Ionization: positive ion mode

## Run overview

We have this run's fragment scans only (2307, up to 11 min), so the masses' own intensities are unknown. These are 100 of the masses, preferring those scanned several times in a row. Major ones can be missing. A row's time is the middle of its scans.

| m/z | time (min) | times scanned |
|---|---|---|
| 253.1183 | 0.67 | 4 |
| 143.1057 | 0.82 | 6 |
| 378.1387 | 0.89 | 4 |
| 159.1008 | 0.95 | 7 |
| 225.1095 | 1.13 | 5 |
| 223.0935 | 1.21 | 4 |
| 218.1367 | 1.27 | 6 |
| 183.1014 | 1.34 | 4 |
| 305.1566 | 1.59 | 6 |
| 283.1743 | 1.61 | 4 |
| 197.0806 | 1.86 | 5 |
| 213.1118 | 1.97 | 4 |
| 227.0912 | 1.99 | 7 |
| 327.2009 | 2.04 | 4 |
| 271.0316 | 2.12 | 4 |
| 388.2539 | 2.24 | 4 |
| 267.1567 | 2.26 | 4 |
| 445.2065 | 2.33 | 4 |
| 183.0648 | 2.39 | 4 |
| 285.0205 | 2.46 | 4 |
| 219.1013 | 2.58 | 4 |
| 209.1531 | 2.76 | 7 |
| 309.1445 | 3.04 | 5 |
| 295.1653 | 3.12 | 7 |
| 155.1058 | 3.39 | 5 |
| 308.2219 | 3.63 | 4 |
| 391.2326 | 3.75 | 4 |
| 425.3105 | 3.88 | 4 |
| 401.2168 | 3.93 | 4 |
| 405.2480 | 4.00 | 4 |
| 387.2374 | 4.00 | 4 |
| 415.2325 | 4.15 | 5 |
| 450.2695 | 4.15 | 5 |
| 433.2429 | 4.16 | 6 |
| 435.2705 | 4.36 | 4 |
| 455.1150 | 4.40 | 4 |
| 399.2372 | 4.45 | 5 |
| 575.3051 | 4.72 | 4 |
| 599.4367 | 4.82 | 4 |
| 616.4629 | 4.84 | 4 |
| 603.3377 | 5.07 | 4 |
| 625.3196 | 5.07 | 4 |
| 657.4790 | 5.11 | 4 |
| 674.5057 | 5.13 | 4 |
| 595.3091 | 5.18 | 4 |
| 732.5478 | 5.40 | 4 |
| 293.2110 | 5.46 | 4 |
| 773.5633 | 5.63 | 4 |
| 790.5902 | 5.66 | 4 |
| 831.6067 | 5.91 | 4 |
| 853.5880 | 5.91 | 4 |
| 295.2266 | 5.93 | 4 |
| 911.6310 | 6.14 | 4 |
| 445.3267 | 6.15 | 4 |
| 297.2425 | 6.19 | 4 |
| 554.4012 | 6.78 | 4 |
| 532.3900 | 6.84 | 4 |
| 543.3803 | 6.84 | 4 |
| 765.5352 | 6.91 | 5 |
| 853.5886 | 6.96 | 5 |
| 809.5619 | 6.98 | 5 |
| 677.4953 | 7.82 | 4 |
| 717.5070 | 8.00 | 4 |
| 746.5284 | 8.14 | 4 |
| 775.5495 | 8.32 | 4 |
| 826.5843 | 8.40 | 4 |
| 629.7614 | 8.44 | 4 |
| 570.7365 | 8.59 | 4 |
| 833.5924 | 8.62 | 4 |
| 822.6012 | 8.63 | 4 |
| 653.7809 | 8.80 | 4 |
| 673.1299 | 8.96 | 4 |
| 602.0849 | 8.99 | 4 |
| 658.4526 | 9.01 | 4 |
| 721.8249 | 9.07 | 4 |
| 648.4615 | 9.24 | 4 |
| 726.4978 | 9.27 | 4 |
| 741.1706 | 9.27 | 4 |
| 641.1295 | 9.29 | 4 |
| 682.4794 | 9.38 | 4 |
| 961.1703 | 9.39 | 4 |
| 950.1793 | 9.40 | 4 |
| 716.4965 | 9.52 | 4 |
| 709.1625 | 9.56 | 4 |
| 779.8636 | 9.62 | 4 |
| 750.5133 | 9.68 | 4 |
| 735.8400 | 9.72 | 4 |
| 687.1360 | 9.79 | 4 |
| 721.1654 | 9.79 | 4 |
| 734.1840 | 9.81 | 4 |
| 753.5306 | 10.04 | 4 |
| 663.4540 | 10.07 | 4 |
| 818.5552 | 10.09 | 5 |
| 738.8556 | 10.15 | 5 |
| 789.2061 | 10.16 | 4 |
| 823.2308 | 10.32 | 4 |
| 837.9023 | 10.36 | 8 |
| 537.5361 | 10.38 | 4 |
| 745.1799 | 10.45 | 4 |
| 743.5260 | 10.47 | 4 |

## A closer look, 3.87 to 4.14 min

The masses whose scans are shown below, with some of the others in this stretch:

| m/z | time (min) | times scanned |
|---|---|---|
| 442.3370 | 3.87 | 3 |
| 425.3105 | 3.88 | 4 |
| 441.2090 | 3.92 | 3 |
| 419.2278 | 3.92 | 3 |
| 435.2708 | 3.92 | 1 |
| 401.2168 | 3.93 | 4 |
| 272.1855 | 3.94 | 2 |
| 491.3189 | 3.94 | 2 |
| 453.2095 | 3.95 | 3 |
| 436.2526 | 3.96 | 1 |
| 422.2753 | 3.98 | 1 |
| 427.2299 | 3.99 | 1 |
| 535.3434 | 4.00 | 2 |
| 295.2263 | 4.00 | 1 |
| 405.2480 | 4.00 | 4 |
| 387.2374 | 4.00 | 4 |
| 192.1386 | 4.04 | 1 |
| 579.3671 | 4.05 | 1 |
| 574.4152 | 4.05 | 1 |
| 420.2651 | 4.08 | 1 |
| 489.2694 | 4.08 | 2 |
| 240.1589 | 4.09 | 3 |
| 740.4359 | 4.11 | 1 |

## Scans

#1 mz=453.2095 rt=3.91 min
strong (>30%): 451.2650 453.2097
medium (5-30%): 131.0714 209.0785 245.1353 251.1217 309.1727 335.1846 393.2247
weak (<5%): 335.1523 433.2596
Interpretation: Tentative composition C21H34NaO9+. This ion alone may not settle the call.

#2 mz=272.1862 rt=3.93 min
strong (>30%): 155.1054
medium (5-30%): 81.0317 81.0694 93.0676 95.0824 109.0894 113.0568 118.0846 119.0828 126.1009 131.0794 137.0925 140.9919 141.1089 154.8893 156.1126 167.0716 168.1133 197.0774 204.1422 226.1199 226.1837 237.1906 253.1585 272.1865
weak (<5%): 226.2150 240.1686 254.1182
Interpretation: Tentative composition C14H26NO4+.
Peak formulas, by exact mass:
- 81.0694: C6H9+ (C8H17NO4 lost)
- 155.1054: C9H15O2+ (C5H11NO2 lost)
- 272.1865: C14H26NO4+ precursor

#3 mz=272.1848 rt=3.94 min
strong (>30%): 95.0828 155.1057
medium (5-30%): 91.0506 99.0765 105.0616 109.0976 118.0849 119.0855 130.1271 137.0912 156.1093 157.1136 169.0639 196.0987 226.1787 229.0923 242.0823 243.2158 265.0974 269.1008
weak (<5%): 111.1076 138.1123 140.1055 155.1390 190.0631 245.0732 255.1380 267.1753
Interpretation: Tentative composition C14H26NO4+. Likely class: Carboxylic acids and derivatives.
Peak formulas, by exact mass:
- 119.0855: C9H11+
- 155.1057: C9H15O2+ (C5H11NO2 lost)
- 226.1787: C13H24NO2+ (CH2O2 lost)

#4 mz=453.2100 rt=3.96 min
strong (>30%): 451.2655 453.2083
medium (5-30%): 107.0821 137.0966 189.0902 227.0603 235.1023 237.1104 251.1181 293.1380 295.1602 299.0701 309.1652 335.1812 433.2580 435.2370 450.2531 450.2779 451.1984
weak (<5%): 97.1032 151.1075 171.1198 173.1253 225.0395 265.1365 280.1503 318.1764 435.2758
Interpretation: Tentative composition C21H34NaO9+. This ion alone may not settle the call.

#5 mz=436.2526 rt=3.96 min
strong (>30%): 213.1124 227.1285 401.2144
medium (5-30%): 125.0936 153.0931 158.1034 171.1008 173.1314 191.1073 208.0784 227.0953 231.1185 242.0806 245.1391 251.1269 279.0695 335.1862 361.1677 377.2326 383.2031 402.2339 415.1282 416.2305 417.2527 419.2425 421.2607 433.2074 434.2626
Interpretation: Tentative composition C20H38NO9+. A better scan would help confirm this.

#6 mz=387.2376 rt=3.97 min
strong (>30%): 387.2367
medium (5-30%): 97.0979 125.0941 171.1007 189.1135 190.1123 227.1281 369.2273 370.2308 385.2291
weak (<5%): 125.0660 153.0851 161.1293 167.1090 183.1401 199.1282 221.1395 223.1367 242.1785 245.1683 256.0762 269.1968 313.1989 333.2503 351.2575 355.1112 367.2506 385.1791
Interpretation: Tentative composition C20H35O7+.

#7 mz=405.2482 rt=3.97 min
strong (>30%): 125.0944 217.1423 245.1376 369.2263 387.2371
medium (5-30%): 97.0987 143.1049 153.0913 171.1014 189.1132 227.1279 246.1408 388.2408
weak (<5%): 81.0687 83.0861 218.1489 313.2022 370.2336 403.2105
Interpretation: Tentative composition C20H37O8+.
Peak formulas, by exact mass:
- 81.0687: C6H9+
- 83.0861: C6H11+
- 153.0913: C9H13O2+
- 171.1014: C9H15O3+
- 217.1423: C11H21O4+ (C9H16O4 lost)
- 227.1279: C12H19O4+ (C8H18O4 lost)
- 245.1376: C12H21O5+ (C8H16O3 lost)
- 369.2263: C20H33O6+ (2 H2O lost)
- 387.2371: C20H35O7+ (H2O lost)

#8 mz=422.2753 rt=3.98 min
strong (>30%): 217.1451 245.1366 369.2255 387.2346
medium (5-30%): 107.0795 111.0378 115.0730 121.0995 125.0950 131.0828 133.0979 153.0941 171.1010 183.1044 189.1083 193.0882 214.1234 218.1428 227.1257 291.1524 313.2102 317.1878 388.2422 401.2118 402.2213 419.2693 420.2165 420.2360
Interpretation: Tentative composition C20H40NO8+. This ion alone may not settle the call.

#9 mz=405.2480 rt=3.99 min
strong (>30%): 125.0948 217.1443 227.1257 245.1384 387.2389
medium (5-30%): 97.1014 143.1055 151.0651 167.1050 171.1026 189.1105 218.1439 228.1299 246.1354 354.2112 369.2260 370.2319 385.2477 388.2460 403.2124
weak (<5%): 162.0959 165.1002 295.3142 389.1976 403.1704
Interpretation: Tentative composition C20H37O8+. A better scan would help confirm this.

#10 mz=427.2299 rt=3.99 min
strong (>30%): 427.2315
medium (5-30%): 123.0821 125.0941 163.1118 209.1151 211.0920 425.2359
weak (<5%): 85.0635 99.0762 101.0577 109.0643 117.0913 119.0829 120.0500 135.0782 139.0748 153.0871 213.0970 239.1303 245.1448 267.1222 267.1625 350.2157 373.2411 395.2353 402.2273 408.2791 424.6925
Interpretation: Tentative composition C20H36NaO8+. A better scan would help confirm this.

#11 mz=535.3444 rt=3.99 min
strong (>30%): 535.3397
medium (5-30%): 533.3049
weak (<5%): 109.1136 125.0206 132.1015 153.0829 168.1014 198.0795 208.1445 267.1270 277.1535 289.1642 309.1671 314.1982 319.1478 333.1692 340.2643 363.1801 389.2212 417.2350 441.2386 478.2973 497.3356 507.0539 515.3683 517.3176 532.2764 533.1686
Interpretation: By mass alone: 132.1015 C6H14NO2+.

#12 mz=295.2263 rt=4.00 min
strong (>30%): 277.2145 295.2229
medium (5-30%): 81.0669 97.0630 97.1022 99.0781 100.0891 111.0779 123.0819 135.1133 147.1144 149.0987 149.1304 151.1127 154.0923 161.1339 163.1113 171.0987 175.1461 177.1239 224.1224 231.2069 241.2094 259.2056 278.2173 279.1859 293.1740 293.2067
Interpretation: The ion is C18H31O3+.

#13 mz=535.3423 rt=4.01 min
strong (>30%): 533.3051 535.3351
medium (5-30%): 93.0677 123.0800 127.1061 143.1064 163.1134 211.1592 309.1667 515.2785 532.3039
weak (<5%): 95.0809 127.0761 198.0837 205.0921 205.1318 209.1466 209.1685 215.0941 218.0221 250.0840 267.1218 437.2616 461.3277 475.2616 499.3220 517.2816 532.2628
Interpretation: Precursor loses 2 H2O to 499.3220. By mass alone: 143.1064 C8H15O2+, 123.0800 C8H11O+.

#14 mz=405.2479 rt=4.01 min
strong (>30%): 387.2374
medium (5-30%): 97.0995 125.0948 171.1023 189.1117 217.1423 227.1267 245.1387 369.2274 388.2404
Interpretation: Tentative composition C20H37O8+.
Peak formulas, by exact mass:
- 189.1117: C9H17O4+
- 217.1423: C11H21O4+ (C9H16O4 lost)
- 227.1267: C12H19O4+ (C8H18O4 lost)
- 245.1387: C12H21O5+ (C8H16O3 lost)
- 369.2274: C20H33O6+ (2 H2O lost)
- 387.2374: C20H35O7+ (H2O lost)

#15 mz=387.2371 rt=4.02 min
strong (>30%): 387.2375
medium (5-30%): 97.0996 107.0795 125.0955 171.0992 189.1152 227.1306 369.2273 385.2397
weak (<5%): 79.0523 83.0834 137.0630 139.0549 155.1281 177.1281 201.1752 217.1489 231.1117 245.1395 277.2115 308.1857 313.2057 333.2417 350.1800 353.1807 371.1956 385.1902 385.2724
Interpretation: Tentative composition C20H35O7+.

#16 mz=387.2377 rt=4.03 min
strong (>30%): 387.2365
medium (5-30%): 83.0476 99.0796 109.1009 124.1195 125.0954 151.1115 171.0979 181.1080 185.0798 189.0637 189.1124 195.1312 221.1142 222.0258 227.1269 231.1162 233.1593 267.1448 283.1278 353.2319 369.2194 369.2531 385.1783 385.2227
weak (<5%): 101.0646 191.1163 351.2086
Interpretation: The ion is C20H35O7+. A better scan would help confirm this.

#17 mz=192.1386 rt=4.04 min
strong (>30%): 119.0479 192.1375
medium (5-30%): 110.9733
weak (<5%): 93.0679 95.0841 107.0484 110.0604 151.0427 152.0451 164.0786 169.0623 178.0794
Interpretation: Tentative composition C12H18NO+.
Peak formulas, by exact mass:
- 107.0484: C7H7O+ (C5H11N lost)
- 110.0604: C6H8NO+ (C6H10 lost)
- 119.0479: C8H7O+ (C4H11N lost)
- 192.1375: C12H18NO+ precursor

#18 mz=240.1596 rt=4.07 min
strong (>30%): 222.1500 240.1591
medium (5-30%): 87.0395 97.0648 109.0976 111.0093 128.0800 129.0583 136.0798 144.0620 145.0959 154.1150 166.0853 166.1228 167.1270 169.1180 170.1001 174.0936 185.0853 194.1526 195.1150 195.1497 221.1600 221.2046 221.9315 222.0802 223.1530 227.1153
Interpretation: Tentative composition C13H22NO3+.

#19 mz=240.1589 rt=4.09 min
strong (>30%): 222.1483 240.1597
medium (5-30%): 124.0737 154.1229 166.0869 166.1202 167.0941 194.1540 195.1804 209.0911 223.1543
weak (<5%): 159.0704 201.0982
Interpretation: Likely formula C13H21NO3 ([M+H]+, ion C13H22NO3+).
Peak formulas, by exact mass:
- 154.1229: C9H16NO+ (C4H6O2 lost)
- 194.1540: C12H20NO+ (CH2O2 lost)
- 222.1483: C13H20NO2+ (H2O lost)
- 240.1597: C13H22NO3+ precursor
Ranked candidates for C13H21NO3 [M+H]+:
- CC(C)CN(C)CC(O)c1ccc(O)c(O)c1: 0.10
- none of these: 0.90

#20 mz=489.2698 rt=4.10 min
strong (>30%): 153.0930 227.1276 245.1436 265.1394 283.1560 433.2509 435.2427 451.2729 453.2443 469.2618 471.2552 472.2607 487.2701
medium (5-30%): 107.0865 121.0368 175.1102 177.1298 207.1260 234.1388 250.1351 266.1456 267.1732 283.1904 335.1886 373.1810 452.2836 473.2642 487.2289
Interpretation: Tentative composition C24H41O10+. A better scan would help confirm this.

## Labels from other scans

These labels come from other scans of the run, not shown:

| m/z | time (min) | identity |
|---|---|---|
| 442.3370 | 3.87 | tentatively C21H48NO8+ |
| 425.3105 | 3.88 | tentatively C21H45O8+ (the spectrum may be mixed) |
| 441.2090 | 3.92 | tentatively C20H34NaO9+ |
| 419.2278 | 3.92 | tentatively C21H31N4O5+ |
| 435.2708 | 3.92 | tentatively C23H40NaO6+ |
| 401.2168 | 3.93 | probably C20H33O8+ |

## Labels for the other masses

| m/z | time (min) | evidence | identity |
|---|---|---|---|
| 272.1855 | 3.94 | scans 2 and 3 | tentatively C14H26NO4+ |
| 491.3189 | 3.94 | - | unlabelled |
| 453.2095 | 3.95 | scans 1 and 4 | tentatively C21H34NaO9+ |
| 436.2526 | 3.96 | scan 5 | tentatively C20H38NO9+ |
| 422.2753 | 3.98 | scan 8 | tentatively C20H40NO8+ |
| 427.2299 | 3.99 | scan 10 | tentatively C20H36NaO8+ |
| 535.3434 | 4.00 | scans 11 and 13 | unlabelled |
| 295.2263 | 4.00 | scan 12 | probably C18H31O3+ |
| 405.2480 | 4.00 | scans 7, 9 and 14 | tentatively C20H37O8+ |
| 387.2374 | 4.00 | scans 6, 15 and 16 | tentatively C20H35O7+ |
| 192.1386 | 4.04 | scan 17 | tentatively C12H18NO+ |
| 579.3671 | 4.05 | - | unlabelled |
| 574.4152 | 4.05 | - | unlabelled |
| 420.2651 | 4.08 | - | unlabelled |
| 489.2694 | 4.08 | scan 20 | tentatively C24H41O10+ |
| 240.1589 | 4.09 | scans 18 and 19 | probably C13H21NO3 [M+H]+ |
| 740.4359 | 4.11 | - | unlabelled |